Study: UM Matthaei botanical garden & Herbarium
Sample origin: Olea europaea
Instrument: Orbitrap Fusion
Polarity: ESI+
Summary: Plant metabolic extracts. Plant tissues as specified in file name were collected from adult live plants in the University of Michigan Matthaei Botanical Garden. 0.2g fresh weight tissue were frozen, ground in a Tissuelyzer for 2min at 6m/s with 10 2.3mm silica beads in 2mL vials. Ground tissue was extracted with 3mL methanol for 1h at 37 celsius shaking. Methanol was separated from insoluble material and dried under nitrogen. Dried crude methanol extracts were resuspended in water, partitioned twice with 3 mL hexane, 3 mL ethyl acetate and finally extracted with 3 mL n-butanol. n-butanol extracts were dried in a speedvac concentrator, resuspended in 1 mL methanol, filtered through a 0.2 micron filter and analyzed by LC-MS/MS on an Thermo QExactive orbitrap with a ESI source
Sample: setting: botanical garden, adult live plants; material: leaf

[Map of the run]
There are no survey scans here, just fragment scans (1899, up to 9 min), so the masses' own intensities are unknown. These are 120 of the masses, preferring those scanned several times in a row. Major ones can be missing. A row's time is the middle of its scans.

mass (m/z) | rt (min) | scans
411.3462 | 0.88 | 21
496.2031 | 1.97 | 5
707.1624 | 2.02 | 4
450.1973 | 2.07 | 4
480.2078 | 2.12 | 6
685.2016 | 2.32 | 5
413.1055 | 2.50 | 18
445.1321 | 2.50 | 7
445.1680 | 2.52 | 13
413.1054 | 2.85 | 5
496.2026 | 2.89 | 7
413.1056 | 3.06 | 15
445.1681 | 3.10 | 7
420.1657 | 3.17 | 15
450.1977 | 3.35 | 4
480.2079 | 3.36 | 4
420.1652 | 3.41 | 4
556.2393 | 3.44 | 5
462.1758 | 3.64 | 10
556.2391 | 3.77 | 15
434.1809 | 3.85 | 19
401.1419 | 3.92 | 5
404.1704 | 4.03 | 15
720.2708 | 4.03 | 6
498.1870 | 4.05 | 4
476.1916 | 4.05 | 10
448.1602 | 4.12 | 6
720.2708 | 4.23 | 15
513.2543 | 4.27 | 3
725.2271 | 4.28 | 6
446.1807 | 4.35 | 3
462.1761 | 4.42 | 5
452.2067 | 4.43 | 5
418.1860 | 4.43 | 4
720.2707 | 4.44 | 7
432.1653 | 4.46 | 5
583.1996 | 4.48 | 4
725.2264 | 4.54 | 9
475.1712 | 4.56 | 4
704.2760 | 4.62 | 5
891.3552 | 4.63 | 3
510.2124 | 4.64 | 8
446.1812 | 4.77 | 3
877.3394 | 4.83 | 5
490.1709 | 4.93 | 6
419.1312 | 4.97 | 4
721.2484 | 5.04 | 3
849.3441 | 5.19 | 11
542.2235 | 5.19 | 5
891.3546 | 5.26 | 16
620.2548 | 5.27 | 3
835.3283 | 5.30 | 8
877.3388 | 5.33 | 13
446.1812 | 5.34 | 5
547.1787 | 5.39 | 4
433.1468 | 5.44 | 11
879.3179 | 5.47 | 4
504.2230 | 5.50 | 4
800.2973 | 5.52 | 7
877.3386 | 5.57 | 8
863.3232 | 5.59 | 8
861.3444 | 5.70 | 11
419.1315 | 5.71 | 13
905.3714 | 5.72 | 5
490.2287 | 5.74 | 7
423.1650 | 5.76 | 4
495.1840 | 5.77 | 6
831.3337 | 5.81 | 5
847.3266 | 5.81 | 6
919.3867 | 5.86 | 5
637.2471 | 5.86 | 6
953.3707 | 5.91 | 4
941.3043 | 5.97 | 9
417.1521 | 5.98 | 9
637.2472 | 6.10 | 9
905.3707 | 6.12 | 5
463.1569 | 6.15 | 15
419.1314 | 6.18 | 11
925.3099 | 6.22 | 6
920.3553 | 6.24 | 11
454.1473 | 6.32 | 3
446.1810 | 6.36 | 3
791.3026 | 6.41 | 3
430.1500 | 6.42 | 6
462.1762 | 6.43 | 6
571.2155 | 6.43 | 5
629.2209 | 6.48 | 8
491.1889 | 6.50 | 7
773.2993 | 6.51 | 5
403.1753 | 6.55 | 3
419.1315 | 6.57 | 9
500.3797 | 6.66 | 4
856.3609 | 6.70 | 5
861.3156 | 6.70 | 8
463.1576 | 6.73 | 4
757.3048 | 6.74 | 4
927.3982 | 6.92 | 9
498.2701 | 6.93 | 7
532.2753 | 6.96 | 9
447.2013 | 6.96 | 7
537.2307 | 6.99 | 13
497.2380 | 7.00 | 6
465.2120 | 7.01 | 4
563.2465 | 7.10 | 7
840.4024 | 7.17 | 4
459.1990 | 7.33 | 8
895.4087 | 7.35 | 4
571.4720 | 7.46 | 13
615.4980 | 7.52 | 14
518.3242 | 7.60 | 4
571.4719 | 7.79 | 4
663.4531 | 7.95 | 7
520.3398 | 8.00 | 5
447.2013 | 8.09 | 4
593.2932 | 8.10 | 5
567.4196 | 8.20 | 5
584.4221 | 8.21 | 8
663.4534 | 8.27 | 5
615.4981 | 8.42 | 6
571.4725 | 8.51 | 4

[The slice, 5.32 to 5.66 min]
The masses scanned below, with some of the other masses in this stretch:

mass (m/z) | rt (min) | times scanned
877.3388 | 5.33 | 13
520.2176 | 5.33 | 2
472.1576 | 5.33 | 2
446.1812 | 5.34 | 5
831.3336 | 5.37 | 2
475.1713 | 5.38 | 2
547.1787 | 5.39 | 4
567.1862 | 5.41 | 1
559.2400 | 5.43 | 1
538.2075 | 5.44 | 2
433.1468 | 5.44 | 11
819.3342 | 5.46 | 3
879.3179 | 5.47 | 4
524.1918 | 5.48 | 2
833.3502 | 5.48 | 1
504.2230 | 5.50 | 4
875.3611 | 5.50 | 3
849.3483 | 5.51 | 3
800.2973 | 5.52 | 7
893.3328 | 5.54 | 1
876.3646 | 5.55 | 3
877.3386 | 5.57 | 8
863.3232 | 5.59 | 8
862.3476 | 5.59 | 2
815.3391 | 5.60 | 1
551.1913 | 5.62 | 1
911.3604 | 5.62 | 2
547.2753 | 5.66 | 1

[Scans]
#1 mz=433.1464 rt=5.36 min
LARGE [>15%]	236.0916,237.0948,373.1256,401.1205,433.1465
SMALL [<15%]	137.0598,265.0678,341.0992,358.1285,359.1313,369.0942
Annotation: [M+Na]+ of C20H26O9; best candidate, uncertain: COC(=O)C1=COC(C)C(C(O)OC)C1CC(=O)OCCc1ccc(O)c(O)c1. Class: Phenols.
Peak assignments: 433.1465 precursor | 401.1205 C19H22NaO8+ (CH4O lost) | 373.1256 C18H22NaO7+ (C2H4O2 lost)
Possible structures for C20H26O9 [M+Na]+ (probability): COC(=O)C1=COC(C)C(C(O)OC)C1CC(=O)OCCc1ccc(O)c(O)c1: 63% | COC(=O)C1C(OC)OC(OC)C2C(C)(O)C(OC(=O)c3ccccc3)CC12O: 7% | not listed: 30%

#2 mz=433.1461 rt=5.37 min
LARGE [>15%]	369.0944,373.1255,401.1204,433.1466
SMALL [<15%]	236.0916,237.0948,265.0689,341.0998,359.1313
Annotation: [M+Na]+ of C20H26O9; best candidate, uncertain: COC(=O)C1=COC(C)C(C(O)OC)C1CC(=O)OCCc1ccc(O)c(O)c1. Class: Phenols.
Peak assignments: 433.1466 precursor | 401.1204 C19H22NaO8+ (CH4O lost) | 373.1255 C18H22NaO7+ (C2H4O2 lost)
Possible structures for C20H26O9 [M+Na]+ (probability): COC(=O)C1=COC(C)C(C(O)OC)C1CC(=O)OCCc1ccc(O)c(O)c1: 65% | COC(=O)C1C(OC)OC(OC)C2C(C)(O)C(OC(=O)c3ccccc3)CC12O: 7% | not listed: 28%

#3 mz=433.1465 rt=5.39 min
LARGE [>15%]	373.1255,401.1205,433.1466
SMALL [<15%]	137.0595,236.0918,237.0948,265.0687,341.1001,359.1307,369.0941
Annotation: [M+Na]+ of C20H26O9; best candidate, uncertain: COC(=O)C1=COC(C)C(C(O)OC)C1CC(=O)OCCc1ccc(O)c(O)c1.
Peak assignments: 433.1466 precursor | 401.1205 C19H22NaO8+ (CH4O lost) | 373.1255 C18H22NaO7+ (C2H4O2 lost)
Possible structures for C20H26O9 [M+Na]+ (probability): COC(=O)C1=COC(C)C(C(O)OC)C1CC(=O)OCCc1ccc(O)c(O)c1: 65% | COC(=O)C1C(OC)OC(OC)C2C(C)(O)C(OC(=O)c3ccccc3)CC12O: 7% | not listed: 28%

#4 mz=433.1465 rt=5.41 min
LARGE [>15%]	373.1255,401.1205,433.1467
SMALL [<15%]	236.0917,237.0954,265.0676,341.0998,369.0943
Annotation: [M+Na]+ of C20H26O9; best candidate, uncertain: COC(=O)C1=COC(C)C(C(O)OC)C1CC(=O)OCCc1ccc(O)c(O)c1. Class: Phenols.
Peak assignments: 433.1467 precursor | 401.1205 C19H22NaO8+ (CH4O lost) | 373.1255 C18H22NaO7+ (C2H4O2 lost)
Possible structures for C20H26O9 [M+Na]+ (probability): COC(=O)C1=COC(C)C(C(O)OC)C1CC(=O)OCCc1ccc(O)c(O)c1: 65% | COC(=O)C1C(OC)OC(OC)C2C(C)(O)C(OC(=O)c3ccccc3)CC12O: 7% | not listed: 28%

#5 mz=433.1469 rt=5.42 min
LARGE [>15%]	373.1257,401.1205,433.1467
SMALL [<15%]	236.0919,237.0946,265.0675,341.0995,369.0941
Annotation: [M+Na]+ of C20H26O9; best candidate, uncertain: COC(=O)C1=COC(C)C(C(O)OC)C1CC(=O)OCCc1ccc(O)c(O)c1. Class: Phenols.
Peak assignments: 433.1467 precursor | 401.1205 C19H22NaO8+ (CH4O lost) | 373.1257 C18H22NaO7+ (C2H4O2 lost)
Possible structures for C20H26O9 [M+Na]+ (probability): COC(=O)C1=COC(C)C(C(O)OC)C1CC(=O)OCCc1ccc(O)c(O)c1: 65% | COC(=O)C1C(OC)OC(OC)C2C(C)(O)C(OC(=O)c3ccccc3)CC12O: 7% | not listed: 28%

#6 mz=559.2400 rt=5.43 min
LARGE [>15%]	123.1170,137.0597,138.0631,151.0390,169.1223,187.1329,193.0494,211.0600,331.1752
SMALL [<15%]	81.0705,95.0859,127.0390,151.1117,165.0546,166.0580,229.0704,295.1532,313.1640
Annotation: Likely formula C26H38O13 ([M+H]+, ion C26H39O13+).
Peak assignments: 331.1752 C16H27O7+ | 313.1640 C16H25O6+ | 295.1532 C16H23O5+ | 229.0704 C10H13O6+ | 211.0600 C10H11O5+ | 193.0494 C10H9O4+ | 187.1329 C10H19O3+ | 169.1223 C10H17O2+ | 165.0546 C9H9O3+ | 151.1117 C10H15O+ | 151.0390 C8H7O3+ | 127.0390 C6H7O3+ | 123.1170 C9H15+ | 95.0859 C7H11+ | 81.0705 C6H9+

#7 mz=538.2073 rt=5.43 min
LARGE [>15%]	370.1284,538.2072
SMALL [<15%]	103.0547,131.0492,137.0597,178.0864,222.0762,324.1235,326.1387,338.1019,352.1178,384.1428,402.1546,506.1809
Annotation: Likely formula C29H31NO9 ([M+H]+, ion C29H32NO9+).
Peak assignments: 538.2072 precursor | 506.1809 C28H28NO8+ (CH4O lost) | 370.1284 C20H20NO6+ | 352.1178 C20H18NO5+ | 326.1387 C19H20NO4+ | 131.0492 C9H7O+

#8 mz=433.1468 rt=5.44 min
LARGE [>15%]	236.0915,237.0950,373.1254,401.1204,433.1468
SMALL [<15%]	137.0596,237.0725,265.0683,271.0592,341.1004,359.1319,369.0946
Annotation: [M+Na]+ of C20H26O9; best candidate, uncertain: COC(=O)C1=COC(C)C(C(O)OC)C1CC(=O)OCCc1ccc(O)c(O)c1. Class: Phenols.
Peak assignments: 433.1468 precursor | 401.1204 C19H22NaO8+ (CH4O lost) | 373.1254 C18H22NaO7+ (C2H4O2 lost)
Possible structures for C20H26O9 [M+Na]+ (probability): COC(=O)C1=COC(C)C(C(O)OC)C1CC(=O)OCCc1ccc(O)c(O)c1: 64% | COC(=O)C1C(OC)OC(OC)C2C(C)(O)C(OC(=O)c3ccccc3)CC12O: 7% | not listed: 29%

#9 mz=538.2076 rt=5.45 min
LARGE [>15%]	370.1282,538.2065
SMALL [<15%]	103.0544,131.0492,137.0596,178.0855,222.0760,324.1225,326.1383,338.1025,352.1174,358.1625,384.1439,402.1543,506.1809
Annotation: Likely formula C29H31NO9 ([M+H]+, ion C29H32NO9+).
Peak assignments: 538.2065 precursor | 506.1809 C28H28NO8+ (CH4O lost) | 384.1439 C21H22NO6+ | 370.1282 C20H20NO6+ | 352.1174 C20H18NO5+ | 326.1383 C19H20NO4+ | 131.0492 C9H7O+

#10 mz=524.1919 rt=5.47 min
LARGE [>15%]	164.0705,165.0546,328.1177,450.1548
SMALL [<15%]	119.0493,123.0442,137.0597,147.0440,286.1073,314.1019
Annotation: Likely formula C28H29NO9 ([M+H]+, ion C28H30NO9+).
Peak assignments: 450.1548 C25H24NO7+ (C3H6O2 lost) | 328.1177 C18H18NO5+ | 165.0546 C9H9O3+ | 164.0705 C9H10NO2+ | 147.0440 C9H7O2+ | 123.0442 C7H7O2+

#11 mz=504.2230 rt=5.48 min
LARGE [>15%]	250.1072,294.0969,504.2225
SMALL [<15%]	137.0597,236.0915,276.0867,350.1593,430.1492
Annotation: The ion is best explained as C26H34NO9+.
Peak assignments: 504.2225 precursor | 430.1492 C22H24NO8+ (C4H10O lost) | 294.0969 C14H16NO6+ | 276.0867 C14H14NO5+ | 250.1072 C13H16NO4+ | 236.0915 C12H14NO4+

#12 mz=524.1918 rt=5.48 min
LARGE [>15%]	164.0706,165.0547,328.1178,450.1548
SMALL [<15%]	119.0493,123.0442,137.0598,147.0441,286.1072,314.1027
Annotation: Best ion formula, uncertain: C28H30NO9+.
Peak assignments: 450.1548 C25H24NO7+ (C3H6O2 lost) | 328.1178 C18H18NO5+ | 165.0547 C9H9O3+ | 164.0706 C9H10NO2+

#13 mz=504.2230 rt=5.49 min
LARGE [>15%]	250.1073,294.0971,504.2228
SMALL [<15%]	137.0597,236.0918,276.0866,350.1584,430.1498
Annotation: Best ion formula, uncertain: C26H34NO9+. Another ion of the same compound would help confirm this.
Peak assignments: 504.2228 precursor | 430.1498 C22H24NO8+ (C4H10O lost) | 294.0971 C14H16NO6+ | 276.0866 C14H14NO5+ | 250.1073 C13H16NO4+ | 236.0918 C12H14NO4+

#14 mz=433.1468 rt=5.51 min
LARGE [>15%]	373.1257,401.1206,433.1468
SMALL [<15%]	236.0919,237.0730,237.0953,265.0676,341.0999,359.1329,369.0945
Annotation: [M+Na]+ of C20H26O9; best candidate, uncertain: COC(=O)C1=COC(C)C(C(O)OC)C1CC(=O)OCCc1ccc(O)c(O)c1. Class: Phenols.
Peak assignments: 433.1468 precursor | 401.1206 C19H22NaO8+ (CH4O lost) | 373.1257 C18H22NaO7+ (C2H4O2 lost) | 341.0999 C17H18NaO6+ (C3H8O3 lost)
Possible structures for C20H26O9 [M+Na]+ (probability): COC(=O)C1=COC(C)C(C(O)OC)C1CC(=O)OCCc1ccc(O)c(O)c1: 65% | COC(=O)C1C(OC)OC(OC)C2C(C)(O)C(OC(=O)c3ccccc3)CC12O: 7% | not listed: 28%

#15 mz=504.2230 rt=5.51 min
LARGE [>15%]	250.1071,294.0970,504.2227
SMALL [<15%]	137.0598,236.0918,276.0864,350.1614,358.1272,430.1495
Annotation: Best ion formula, uncertain: C26H34NO9+. Another ion of the same compound would help confirm this.
Peak assignments: 504.2227 precursor | 430.1495 C22H24NO8+ (C4H10O lost) | 294.0970 C14H16NO6+ | 276.0864 C14H14NO5+ | 250.1071 C13H16NO4+ | 236.0918 C12H14NO4+

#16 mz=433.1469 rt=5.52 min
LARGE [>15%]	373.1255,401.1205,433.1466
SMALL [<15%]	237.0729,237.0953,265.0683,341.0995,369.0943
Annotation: [M+Na]+ of C20H26O9; best candidate, uncertain: COC(=O)C1=COC(C)C(C(O)OC)C1CC(=O)OCCc1ccc(O)c(O)c1. Class: Phenols.
Peak assignments: 433.1466 precursor | 401.1205 C19H22NaO8+ (CH4O lost) | 373.1255 C18H22NaO7+ (C2H4O2 lost) | 341.0995 C17H18NaO6+ (C3H8O3 lost)
Possible structures for C20H26O9 [M+Na]+ (probability): COC(=O)C1=COC(C)C(C(O)OC)C1CC(=O)OCCc1ccc(O)c(O)c1: 65% | COC(=O)C1C(OC)OC(OC)C2C(C)(O)C(OC(=O)c3ccccc3)CC12O: 7% | not listed: 28%

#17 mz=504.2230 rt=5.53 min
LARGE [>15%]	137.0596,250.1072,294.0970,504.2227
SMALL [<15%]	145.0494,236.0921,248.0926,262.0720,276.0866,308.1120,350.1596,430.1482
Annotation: Best ion formula, uncertain: C26H34NO9+. Another ion of the same compound would help confirm this.
Peak assignments: 504.2227 precursor | 308.1120 C15H18NO6+ | 294.0970 C14H16NO6+ | 276.0866 C14H14NO5+ | 250.1072 C13H16NO4+ | 236.0921 C12H14NO4+

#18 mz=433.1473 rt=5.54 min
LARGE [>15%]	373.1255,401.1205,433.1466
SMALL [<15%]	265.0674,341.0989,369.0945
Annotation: [M+Na]+ of C20H26O9; best candidate, uncertain: COC(=O)C1=COC(C)C(C(O)OC)C1CC(=O)OCCc1ccc(O)c(O)c1. Class: Phenols.
Peak assignments: 433.1466 precursor | 401.1205 C19H22NaO8+ (CH4O lost) | 373.1255 C18H22NaO7+ (C2H4O2 lost) | 341.0989 C17H18NaO6+ (C3H8O3 lost)
Possible structures for C20H26O9 [M+Na]+ (probability): COC(=O)C1=COC(C)C(C(O)OC)C1CC(=O)OCCc1ccc(O)c(O)c1: 65% | COC(=O)C1C(OC)OC(OC)C2C(C)(O)C(OC(=O)c3ccccc3)CC12O: 7% | not listed: 28%

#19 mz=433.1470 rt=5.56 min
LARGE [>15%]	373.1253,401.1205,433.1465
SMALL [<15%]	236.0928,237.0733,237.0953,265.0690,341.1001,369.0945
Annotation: [M+Na]+ of C20H26O9; best candidate, uncertain: COC(=O)C1=COC(C)C(C(O)OC)C1CC(=O)OCCc1ccc(O)c(O)c1. Class: Phenols.
Peak assignments: 433.1465 precursor | 401.1205 C19H22NaO8+ (CH4O lost) | 373.1253 C18H22NaO7+ (C2H4O2 lost) | 341.1001 C17H18NaO6+ (C3H8O3 lost)
Possible structures for C20H26O9 [M+Na]+ (probability): COC(=O)C1=COC(C)C(C(O)OC)C1CC(=O)OCCc1ccc(O)c(O)c1: 65% | COC(=O)C1C(OC)OC(OC)C2C(C)(O)C(OC(=O)c3ccccc3)CC12O: 7% | not listed: 28%

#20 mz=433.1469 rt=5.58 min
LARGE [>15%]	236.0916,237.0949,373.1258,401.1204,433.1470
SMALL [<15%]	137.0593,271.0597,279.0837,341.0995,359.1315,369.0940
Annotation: [M+Na]+ of C20H26O9; best candidate, uncertain: COC(=O)C1=COC(C)C(C(O)OC)C1CC(=O)OCCc1ccc(O)c(O)c1.
Peak assignments: 433.1470 precursor | 401.1204 C19H22NaO8+ (CH4O lost) | 373.1258 C18H22NaO7+ (C2H4O2 lost) | 279.0837 C12H16NaO6+
Possible structures for C20H26O9 [M+Na]+ (probability): COC(=O)C1=COC(C)C(C(O)OC)C1CC(=O)OCCc1ccc(O)c(O)c1: 63% | COC(=O)C1C(OC)OC(OC)C2C(C)(O)C(OC(=O)c3ccccc3)CC12O: 7% | not listed: 30%

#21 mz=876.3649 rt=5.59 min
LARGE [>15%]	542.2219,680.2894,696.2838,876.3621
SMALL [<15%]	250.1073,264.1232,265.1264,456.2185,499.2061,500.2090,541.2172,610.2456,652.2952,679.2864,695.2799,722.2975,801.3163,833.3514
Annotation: Best ion formula, uncertain: C44H54N5O14+. Another ion of the same compound would help confirm this.
Peak assignments: 876.3621 precursor | 695.2799 C36H43N2O12+ | 679.2864 C36H43N2O11+ | 652.2952 C32H46NO13+ | 541.2172 C28H33N2O9+ | 264.1232 C14H18NO4+ | 250.1073 C13H16NO4+

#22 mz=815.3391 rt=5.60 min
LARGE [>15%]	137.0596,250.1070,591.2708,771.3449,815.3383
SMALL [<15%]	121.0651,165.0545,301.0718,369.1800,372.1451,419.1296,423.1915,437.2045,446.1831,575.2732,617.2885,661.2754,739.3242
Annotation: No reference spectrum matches. No formula scored well. By mass alone: 121.0651 C8H9O+.

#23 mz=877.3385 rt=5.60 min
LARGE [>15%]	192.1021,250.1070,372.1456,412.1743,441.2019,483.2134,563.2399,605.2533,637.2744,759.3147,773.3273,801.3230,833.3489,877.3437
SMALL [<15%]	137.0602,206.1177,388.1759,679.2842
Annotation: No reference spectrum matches. No formula scored well. Neutral losses: CO2 to 833.3489.

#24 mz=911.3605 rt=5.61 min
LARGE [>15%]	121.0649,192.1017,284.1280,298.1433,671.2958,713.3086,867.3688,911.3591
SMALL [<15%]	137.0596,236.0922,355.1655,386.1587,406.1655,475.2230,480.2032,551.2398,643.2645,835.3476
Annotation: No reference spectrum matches. No formula scored well. Neutral losses: CO2 to 867.3688. By mass alone: 121.0649 C8H9O+.

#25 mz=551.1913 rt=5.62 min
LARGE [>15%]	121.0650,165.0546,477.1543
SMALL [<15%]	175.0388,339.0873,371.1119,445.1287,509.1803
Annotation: Best ion formula, uncertain: C30H31O10+.
Peak assignments: 509.1803 C28H29O9+ (C2H2O lost) | 477.1543 C27H25O8+ (C3H6O2 lost) | 371.1119 C20H19O7+ | 165.0546 C9H9O3+ | 121.0650 C8H9O+

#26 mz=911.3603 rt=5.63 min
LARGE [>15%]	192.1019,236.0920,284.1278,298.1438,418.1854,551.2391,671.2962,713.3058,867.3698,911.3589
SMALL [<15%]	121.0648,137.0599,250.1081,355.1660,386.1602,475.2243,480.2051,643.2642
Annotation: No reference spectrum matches. No formula scored well. Neutral losses: CO2 to 867.3698. By mass alone: 121.0648 C8H9O+.

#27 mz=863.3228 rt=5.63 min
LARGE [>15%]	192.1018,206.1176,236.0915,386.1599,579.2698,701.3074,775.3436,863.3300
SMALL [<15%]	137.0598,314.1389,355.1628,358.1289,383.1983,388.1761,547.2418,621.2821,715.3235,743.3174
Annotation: Best ion formula, uncertain: C48H48N4NaO10+. Another ion of the same compound would help confirm this.
Peak assignments: 863.3300 precursor | 388.1761 C21H26NO6+ | 386.1599 C21H24NO6+ | 383.1983 C25H28NaO2+ | 358.1289 C19H20NO6+ | 355.1628 C18H24N2NaO4+ | 314.1389 C18H20NO4+ | 236.0915 C12H14NO4+ | 206.1176 C12H16NO2+ | 192.1018 C11H14NO2+

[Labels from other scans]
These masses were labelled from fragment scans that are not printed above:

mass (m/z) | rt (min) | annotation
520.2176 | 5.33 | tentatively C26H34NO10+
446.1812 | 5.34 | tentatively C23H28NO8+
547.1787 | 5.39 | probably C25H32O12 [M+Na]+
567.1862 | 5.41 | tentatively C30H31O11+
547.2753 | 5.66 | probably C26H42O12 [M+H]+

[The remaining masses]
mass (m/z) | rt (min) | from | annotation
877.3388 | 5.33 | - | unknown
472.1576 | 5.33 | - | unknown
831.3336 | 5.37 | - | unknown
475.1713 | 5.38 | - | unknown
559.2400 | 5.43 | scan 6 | probably C26H38O13 [M+H]+
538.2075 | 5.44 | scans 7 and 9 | probably C29H31NO9 [M+H]+
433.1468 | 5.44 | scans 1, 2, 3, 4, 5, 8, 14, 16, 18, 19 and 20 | tentatively COC(=O)C1=COC(C)C(C(O)OC)C1CC(=O)OCCc1ccc(O)c(O)c1, C20H26O9 [M+Na]+
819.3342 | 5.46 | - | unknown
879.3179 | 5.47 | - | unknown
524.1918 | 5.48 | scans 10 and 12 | probably C28H29NO9 [M+H]+
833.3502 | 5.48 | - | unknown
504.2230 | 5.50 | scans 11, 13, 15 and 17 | C26H34NO9+
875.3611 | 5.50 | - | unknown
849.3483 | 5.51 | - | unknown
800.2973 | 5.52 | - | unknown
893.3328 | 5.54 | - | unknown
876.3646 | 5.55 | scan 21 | tentatively C44H54N5O14+
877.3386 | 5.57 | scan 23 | unknown
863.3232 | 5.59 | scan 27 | tentatively C48H48N4NaO10+
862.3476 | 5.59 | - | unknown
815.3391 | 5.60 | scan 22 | unknown
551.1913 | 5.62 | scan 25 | tentatively C30H31O10+
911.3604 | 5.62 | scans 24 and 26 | unknown